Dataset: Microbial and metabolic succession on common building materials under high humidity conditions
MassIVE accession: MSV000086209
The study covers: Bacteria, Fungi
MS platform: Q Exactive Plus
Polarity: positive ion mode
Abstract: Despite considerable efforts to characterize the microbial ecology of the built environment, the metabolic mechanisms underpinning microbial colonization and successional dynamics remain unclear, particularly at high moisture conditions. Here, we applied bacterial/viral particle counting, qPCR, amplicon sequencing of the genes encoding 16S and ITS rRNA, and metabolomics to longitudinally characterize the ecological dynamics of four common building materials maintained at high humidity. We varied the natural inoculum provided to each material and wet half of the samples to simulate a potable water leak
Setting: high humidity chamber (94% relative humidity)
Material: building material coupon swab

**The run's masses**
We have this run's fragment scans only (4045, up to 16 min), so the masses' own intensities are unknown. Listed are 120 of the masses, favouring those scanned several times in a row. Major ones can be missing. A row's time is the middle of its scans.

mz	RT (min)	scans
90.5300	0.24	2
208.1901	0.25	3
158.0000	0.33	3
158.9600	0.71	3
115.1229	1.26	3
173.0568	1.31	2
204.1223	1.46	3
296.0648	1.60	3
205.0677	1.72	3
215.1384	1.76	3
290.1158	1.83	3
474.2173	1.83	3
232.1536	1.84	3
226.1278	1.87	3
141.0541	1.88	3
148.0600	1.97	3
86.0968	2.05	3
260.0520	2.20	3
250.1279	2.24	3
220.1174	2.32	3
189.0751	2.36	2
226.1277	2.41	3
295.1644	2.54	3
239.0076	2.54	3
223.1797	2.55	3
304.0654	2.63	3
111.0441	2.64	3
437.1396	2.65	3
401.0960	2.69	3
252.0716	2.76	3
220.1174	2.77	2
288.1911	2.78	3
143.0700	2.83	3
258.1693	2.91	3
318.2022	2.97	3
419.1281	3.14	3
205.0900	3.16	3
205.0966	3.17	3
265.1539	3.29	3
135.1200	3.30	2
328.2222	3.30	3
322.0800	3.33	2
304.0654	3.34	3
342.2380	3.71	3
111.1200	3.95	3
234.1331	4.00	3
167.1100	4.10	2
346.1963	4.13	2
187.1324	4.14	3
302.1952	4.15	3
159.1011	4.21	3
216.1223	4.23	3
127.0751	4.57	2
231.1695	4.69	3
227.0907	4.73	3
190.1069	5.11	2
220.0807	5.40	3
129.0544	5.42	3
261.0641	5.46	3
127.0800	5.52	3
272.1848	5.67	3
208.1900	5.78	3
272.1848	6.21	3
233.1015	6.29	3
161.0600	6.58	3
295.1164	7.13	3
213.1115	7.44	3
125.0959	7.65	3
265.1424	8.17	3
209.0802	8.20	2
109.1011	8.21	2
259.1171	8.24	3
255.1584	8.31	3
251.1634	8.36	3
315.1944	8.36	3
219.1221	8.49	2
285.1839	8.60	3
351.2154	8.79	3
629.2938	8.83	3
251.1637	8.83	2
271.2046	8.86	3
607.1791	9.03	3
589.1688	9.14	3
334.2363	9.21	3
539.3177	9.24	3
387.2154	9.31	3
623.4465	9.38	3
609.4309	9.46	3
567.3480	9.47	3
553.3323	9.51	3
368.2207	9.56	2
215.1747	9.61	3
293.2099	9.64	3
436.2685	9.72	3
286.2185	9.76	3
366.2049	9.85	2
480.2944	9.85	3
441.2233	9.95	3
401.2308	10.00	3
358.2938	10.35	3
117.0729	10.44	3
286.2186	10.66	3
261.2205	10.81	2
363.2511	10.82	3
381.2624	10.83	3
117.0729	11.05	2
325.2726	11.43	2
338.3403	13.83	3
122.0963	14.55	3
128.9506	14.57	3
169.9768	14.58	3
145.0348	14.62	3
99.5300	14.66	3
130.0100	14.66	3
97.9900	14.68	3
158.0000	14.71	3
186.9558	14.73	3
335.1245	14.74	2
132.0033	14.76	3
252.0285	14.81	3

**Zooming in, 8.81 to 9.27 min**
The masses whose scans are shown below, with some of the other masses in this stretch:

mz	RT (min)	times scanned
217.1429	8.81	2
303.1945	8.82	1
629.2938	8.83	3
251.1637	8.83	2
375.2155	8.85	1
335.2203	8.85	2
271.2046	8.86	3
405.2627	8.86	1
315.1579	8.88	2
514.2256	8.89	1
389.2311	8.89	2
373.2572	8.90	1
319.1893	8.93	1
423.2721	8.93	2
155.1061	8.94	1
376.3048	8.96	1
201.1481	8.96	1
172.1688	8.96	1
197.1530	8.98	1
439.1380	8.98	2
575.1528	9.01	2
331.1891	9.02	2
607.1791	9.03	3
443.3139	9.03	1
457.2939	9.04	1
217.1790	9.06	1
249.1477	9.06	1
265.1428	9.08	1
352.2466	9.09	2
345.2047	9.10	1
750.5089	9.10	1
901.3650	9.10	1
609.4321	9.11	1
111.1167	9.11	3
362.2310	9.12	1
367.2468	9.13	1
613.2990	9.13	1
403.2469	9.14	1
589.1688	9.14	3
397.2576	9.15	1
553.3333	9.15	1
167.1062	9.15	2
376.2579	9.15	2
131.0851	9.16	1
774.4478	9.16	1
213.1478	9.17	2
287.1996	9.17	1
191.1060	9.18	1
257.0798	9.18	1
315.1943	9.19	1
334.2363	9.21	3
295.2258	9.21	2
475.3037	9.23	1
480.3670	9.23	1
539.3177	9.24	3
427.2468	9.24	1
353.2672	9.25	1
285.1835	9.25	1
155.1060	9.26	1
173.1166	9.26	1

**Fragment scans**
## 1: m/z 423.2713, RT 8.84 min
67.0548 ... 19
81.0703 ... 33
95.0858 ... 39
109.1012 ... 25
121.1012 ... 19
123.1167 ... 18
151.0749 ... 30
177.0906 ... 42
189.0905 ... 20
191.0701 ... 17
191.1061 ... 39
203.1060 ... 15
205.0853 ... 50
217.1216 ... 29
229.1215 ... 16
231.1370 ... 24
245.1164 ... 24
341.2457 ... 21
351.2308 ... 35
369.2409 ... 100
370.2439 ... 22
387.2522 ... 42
Neutral losses: 2 H2O to 387.2522, 3 H2O to 369.2409. Best ion formula, uncertain: C24H39O6+. Another ion of the same compound would help confirm this. Confidence 0.55.

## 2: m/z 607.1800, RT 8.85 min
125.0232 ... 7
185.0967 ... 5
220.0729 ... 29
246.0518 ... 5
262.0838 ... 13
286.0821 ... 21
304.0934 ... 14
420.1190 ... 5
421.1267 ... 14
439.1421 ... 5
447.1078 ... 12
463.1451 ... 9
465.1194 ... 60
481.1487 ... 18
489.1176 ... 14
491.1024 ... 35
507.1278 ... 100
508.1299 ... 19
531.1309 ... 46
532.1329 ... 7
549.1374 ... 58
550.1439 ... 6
Ion C32H31O12+, likely [M+H]+ of C32H30O12; structure open. Confidence 0.97. Likely class: Naphthopyrans.
Possible structures for C32H30O12 [M+H]+ (probability): bifonsecin B, COc1cc(OC)c2c(O)c3c(c(-c4c5c(c(O)c6c(OC)cc(OC)cc46)C(=O)CC(C)(O)O5)c2c1)OC(C)(O)CC3=O: 0.07; aurasperone B, COc1cc(OC)c2c(O)c3c(c(-c4c(OC)cc5cc6c(c(O)c5c4OC)C(=O)CC(C)(O)O6)c2c1)OC(C)(O)CC3=O: 0.06; not listed: 0.87

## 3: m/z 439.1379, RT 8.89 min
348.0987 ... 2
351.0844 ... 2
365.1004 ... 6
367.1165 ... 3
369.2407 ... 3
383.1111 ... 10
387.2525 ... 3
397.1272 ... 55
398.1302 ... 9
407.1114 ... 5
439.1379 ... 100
Assigned product ions: 397.1272 C22H21O7+, 383.1111 C21H19O7+, 365.1004 C21H17O6+. Composition C24H23O8+; not identified further. Confidence 1.00.

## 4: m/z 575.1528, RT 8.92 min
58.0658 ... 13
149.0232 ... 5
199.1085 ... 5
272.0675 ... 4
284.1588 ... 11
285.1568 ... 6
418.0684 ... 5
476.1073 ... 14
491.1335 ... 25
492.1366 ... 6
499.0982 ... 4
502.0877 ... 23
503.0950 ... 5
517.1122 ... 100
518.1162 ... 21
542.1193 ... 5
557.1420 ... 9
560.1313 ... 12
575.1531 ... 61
Ion C31H27O11+, likely [M+H]+ of C31H26O11; structure open. Confidence 0.94. Likely class: Naphthopyrans.
Possible structures for C31H26O11 [M+H]+ (probability): Aurasperone F, COc1cc(OC)c2c(O)c3c(=O)cc(C)oc3c(-c3c(O)cc4cc5c(c(O)c4c3OC)C(=O)CC(C)(O)O5)c2c1: 0.17; COc1cc(OC)c2c(O)c3c(c(-c4c(O)cc5cc(O)c6c(=O)cc(C)oc6c5c4OC)c2c1)OC(C)(O)CC3=O: 0.09; Nigerasperone C, COc1cc(OC)c2c(O)c3c(c(-c4c(OC)c5c(O)c6c(O)cc(C)oc6cc5cc4=O)c2c1)OC(C)(O)CC3=O: 0.06; not listed: 0.68

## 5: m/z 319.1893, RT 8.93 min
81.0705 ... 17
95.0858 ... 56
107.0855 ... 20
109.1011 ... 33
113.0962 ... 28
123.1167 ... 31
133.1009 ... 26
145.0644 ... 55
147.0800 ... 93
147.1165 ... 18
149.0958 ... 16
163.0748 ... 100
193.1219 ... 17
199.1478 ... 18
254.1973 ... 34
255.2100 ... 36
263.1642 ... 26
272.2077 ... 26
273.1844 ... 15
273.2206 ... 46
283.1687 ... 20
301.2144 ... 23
Ion C19H27O4+, likely [M+H]+ of C19H26O4; structure open. Confidence 0.82.

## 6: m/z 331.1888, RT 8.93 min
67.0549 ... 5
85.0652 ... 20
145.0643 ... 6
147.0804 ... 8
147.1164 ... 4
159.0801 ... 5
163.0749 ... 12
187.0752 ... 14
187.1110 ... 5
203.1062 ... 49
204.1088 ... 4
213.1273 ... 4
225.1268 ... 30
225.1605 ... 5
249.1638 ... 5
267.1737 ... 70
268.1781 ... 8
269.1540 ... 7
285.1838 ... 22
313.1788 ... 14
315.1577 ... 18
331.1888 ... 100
Fragment formulas: 285.1838 C19H25O2+, 267.1737 C19H23O+, 225.1268 C16H17O+, 203.1062 C13H15O2+. Composition C20H27O4+; not identified further. Confidence 1.00.

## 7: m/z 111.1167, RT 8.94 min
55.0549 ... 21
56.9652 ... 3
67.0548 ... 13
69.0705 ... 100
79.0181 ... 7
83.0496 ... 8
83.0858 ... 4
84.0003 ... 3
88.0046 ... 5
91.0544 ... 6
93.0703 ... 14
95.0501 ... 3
Composition C8H15+; not identified further. Confidence 1.00.

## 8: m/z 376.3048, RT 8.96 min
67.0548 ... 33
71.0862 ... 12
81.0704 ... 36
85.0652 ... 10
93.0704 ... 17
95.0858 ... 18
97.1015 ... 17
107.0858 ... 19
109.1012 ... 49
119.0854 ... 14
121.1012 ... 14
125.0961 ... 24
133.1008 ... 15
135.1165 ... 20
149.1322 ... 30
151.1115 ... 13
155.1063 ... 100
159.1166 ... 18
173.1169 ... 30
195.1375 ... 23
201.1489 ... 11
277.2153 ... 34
Ion C20H42NO5+, likely [M+NH4]+ of C20H38O5; structure open. Confidence 0.88.

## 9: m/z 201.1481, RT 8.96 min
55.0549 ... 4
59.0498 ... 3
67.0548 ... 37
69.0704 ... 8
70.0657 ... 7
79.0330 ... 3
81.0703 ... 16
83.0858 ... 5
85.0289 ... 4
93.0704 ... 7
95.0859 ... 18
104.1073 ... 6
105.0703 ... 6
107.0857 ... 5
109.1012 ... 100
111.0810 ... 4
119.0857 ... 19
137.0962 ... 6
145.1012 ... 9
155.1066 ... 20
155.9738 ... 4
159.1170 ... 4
Ion C11H21O3+, likely [M+H]+ of C11H20O3; structure open. Confidence 0.93. Likely class: Fatty Acyls.
Possible structures for C11H20O3 [M+H]+ (probability): Ethyl 9-oxononanoate, CCOC(=O)CCCCCCCC=O: 0.27; not listed: 0.73

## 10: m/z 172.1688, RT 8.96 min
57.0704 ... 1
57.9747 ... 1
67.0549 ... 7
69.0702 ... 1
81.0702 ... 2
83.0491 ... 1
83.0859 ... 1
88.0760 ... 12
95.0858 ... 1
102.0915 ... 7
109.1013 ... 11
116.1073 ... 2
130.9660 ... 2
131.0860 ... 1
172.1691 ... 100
Composition C10H22NO+; not identified further. Confidence 1.00.

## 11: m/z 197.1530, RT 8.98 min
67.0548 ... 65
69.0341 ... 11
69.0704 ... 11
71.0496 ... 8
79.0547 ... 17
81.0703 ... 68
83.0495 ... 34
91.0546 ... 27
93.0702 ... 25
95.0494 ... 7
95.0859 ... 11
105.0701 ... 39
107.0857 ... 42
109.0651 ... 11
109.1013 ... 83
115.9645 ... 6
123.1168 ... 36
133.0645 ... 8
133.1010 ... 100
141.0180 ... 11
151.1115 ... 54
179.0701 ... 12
Composition C12H21O2+; not identified further. Confidence 1.00.

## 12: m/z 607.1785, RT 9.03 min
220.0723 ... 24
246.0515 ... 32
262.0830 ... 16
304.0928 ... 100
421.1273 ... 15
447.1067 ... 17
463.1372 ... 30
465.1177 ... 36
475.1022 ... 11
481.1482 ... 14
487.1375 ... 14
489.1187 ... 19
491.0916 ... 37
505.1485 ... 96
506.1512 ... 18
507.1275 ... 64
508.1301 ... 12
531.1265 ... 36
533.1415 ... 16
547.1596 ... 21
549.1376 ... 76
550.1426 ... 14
Assigned ions: 549.1376 C29H25O11+, 531.1265 C29H23O10+, 507.1275 C27H23O10+, 505.1485 C28H25O9+, 465.1177 C25H21O9+, 463.1372 C26H23O8+. Composition C32H31O12+; not identified further. Confidence 0.98. Likely class: Naphthopyrans.

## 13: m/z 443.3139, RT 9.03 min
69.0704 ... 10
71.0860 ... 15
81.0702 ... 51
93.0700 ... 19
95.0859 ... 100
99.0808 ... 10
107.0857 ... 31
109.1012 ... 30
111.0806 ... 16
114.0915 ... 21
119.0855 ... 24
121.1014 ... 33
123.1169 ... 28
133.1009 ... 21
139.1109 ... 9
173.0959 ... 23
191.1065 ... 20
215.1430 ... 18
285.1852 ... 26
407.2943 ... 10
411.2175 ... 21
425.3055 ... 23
Fragments: 123.1169 C9H15+, 121.1014 C9H13+, 109.1012 C8H13+, 107.0857 C8H11+, 95.0859 C7H11+, 81.0702 C6H9+. Composition C28H43O4+; not identified further. Confidence 0.96.

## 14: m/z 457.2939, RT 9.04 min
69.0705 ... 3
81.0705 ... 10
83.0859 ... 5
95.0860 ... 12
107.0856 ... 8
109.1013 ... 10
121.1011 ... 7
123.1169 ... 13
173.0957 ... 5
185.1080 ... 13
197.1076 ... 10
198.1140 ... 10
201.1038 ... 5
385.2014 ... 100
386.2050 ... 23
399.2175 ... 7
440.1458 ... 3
Best ion formula, uncertain: C28H41O5+. Confidence 0.57.

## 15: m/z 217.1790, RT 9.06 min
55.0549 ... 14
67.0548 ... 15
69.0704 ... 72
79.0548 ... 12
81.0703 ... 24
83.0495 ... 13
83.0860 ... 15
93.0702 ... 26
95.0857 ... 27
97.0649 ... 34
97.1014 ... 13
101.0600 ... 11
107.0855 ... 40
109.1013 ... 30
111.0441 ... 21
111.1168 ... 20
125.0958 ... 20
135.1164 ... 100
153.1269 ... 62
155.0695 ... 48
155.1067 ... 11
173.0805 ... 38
Fragments: 153.1269 C10H17O+, 135.1164 C10H15+, 107.0855 C8H11+, 69.0704 C5H9+. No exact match. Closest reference: 10-Hydroxydecanoic acid, O=C(O)CCCCCCCCCO ([M+H]+ 189.1485), shifted by +28.0313 (+C2H4). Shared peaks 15, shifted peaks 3. Ion C12H25O3+, neutral C12H24O3. The link is tentative.

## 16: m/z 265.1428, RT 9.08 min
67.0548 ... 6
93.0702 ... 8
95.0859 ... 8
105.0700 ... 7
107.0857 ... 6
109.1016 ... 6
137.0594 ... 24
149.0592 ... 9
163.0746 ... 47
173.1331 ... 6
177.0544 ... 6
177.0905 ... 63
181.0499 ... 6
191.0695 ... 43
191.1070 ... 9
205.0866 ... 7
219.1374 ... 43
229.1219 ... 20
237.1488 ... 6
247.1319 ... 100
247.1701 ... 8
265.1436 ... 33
Fragments: 247.1319 C15H19O3+, 177.0905 C11H13O2+. Composition C15H21O4+; not identified further. Confidence 1.00.

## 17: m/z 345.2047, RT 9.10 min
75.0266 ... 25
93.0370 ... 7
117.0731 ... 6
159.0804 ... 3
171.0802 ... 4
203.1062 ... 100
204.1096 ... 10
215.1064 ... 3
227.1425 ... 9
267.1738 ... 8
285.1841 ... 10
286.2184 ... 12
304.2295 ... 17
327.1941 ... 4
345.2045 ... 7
Peaks explained: 285.1841 C19H25O2+, 267.1738 C19H23O+, 227.1425 C16H19O+, 203.1062 C13H15O2+. Ion C21H29O4+, likely [M+H]+ of C21H28O4; structure open. Confidence 0.94. Likely class: Prenol lipids.
Possible structures for C21H28O4 [M+H]+ (probability): Methyl 15-hydroxy-7-oxodehydroabietate, COC(=O)C1(C)CCCC2(C)c3ccc(C(C)(C)O)cc3C(=O)CC12: 0.44; COC(=O)C1(C)CCCC2(C)c3cc(OC)c(C(C)=O)cc3CCC12: 0.10; COC(=O)C1(C)CCCC2(C)c3cc(O)c(C(C)C)cc3C(=O)CC12: 0.05; not listed: 0.41

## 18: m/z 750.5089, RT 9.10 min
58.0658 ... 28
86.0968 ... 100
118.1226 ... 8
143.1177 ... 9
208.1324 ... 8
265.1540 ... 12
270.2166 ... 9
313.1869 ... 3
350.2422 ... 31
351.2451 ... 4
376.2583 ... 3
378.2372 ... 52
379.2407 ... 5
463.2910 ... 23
Fragments with one fitting formula: 118.1226 C6H16NO+, 86.0968 C5H12N+, 58.0658 C3H8N+.

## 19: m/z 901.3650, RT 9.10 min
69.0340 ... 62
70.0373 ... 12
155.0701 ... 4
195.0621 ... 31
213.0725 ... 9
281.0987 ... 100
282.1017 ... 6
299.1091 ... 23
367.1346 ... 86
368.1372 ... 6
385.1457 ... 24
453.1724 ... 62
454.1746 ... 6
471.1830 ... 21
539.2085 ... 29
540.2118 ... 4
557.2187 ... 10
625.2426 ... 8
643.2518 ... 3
Likely CC(O)CC(=O)OC(C)CC(=O)OC(C)CC(=O)OC(C)CC(=O)OC(C)CC(=O)OC(C)CC(=O)OC(C)CC(=O)OC(C)CC(=O)OC(C)CC(=O)OC(C)CC(=O)O (C40H62O21, [M+Na]+). Confidence 0.76. Likely class: Carboxylic acids and derivatives.
Possible structures for C40H62O21 [M+Na]+ (probability): CC(O)CC(=O)OC(C)CC(=O)OC(C)CC(=O)OC(C)CC(=O)OC(C)CC(=O)OC(C)CC(=O)OC(C)CC(=O)OC(C)CC(=O)OC(C)CC(=O)OC(C)CC(=O)O: 0.76; not listed: 0.24

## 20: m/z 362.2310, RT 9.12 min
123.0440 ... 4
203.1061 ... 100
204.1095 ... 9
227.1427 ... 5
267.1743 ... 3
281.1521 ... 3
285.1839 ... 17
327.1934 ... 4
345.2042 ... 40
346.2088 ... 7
Appears at about the same time as scan 17, and together they fit one molecule, C21H28O4, as [M+H]+ there and [M+NH4]+ here. That would make the ion C21H32NO4+.
Possible structures for C21H28O4 [M+NH4]+ (probability): COC(=O)C1(C)CCCC2(C)c3cc(OC)c(C(C)=O)cc3CCC12: 0.19; Methyl 15-hydroxy-7-oxodehydroabietate, COC(=O)C1(C)CCCC2(C)c3ccc(C(C)(C)O)cc3C(=O)CC12: 0.13; COC(=O)C1(C)CCCC2(C)c3cc(O)c(C(C)C)cc3C(=O)CC12: 0.05; not listed: 0.63

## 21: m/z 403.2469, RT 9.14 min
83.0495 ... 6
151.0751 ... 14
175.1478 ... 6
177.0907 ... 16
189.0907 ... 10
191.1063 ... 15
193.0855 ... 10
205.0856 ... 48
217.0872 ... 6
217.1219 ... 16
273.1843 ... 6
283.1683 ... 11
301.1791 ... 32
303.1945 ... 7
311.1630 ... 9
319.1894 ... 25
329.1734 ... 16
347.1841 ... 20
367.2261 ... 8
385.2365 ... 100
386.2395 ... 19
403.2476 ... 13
Composition C24H35O5+; not identified further. Confidence 1.00.

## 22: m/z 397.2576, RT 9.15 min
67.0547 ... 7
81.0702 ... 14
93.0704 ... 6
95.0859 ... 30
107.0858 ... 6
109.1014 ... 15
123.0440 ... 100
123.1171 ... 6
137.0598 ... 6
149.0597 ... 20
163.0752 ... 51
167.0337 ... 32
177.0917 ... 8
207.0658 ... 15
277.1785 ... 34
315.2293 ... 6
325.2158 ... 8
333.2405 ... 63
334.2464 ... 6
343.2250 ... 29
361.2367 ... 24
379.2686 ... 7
Neutral losses: 2 H2O to 361.2367. Ion C22H37O6+, likely [M+H]+ of C22H36O6; structure open. Confidence 0.74.

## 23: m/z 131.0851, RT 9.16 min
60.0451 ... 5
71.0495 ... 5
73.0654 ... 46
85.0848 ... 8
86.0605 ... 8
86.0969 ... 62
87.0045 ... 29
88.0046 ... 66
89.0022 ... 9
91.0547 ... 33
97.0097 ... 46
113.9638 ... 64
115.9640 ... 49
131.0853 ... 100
Fragments with one fitting formula: 91.0547 C7H7+.

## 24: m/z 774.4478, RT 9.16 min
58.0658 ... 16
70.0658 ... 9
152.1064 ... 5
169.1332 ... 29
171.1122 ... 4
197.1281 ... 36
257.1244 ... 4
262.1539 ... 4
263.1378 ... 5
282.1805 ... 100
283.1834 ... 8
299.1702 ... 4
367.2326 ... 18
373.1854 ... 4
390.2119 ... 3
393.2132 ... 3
Fragments with one fitting formula: 70.0658 C4H8N+, 58.0658 C3H8N+.

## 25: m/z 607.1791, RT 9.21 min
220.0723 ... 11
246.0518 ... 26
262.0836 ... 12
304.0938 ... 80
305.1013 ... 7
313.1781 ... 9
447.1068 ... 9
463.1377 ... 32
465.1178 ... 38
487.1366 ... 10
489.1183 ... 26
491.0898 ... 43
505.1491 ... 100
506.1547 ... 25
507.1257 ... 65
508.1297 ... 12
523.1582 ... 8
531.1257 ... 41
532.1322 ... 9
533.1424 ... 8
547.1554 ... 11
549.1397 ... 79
Composition C32H31O12+; not identified further. Confidence 0.98. Likely class: Naphthopyrans.

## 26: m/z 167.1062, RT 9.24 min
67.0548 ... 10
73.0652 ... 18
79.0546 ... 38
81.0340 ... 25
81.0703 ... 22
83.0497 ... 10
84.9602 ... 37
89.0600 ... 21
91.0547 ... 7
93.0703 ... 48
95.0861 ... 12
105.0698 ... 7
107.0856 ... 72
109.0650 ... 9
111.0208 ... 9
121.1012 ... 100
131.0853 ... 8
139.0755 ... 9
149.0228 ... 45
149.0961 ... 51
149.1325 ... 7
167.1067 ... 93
Fragment formulas: 149.0961 C10H13O+, 121.1012 C9H13+, 107.0856 C8H11+, 93.0703 C7H9+, 81.0340 C5H5O+, 79.0546 C6H7+. Composition C10H15O2+; not identified further. Confidence 1.00.

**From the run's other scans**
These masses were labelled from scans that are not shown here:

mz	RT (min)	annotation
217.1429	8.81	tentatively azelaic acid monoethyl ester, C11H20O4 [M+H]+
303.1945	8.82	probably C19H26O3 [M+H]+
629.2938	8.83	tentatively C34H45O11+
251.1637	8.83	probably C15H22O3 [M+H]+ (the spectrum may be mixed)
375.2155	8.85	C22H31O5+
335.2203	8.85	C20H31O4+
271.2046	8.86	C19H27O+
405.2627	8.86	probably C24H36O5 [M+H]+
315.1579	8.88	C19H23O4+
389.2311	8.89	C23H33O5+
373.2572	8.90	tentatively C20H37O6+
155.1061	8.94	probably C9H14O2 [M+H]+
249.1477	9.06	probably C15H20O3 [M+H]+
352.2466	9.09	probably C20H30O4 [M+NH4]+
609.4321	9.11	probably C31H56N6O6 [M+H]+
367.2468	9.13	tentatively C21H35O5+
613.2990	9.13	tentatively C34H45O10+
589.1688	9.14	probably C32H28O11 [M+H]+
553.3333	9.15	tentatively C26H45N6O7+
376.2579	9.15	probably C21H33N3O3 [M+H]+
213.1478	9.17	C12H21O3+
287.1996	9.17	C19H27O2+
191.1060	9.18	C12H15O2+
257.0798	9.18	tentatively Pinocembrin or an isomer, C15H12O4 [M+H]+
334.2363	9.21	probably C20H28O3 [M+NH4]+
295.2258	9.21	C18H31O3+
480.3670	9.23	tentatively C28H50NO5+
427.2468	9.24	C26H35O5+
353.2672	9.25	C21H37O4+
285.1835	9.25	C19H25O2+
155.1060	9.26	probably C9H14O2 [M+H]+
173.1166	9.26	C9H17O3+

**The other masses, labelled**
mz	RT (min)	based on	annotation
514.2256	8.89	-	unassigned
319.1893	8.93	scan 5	probably C19H26O4 [M+H]+
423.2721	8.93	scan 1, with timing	tentatively C24H39O6+, though it may just be [2M+Na]+ of the molecule that gives 201.1481 (C11H20O3)
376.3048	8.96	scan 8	probably C20H38O5 [M+NH4]+
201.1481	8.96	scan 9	probably C11H20O3 [M+H]+
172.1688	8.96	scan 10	C10H22NO+
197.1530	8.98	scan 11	C12H21O2+
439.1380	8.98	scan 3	C24H23O8+
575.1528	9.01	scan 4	probably C31H26O11 [M+H]+
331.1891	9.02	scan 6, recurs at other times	C20H27O4+ (perhaps background, or a peak's tail)
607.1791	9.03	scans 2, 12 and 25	probably C32H30O12 [M+H]+
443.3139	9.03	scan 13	C28H43O4+
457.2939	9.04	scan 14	tentatively C28H41O5+
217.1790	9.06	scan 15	probably C12H24O3 [M+H]+
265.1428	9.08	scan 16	C15H21O4+
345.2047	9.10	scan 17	probably C21H28O4 [M+H]+
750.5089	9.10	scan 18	unassigned
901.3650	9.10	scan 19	likely CC(O)CC(=O)OC(C)CC(=O)OC(C)CC(=O)OC(C)CC(=O)OC(C)CC(=O)OC(C)CC(=O)OC(C)CC(=O)OC(C)CC(=O)OC(C)CC(=O)OC(C)CC(=O)O, C40H62O21 [M+Na]+
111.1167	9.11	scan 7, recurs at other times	C8H15+ (perhaps background, or a peak's tail)
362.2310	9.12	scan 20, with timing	probably [M+NH4]+ of the molecule that gives 345.2047 (C21H28O4)
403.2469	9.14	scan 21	C24H35O5+
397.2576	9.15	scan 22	probably C22H36O6 [M+H]+
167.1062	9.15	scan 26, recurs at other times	C10H15O2+ (perhaps background, or a peak's tail)
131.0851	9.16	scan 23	unassigned
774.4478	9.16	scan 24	unassigned
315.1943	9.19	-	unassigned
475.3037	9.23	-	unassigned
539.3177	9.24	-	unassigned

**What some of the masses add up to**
- At 9.10 min, 2 masses probably come from one molecule, C21H28O4: 345.2047 [M+H]+ and 362.2310 [M+NH4]+.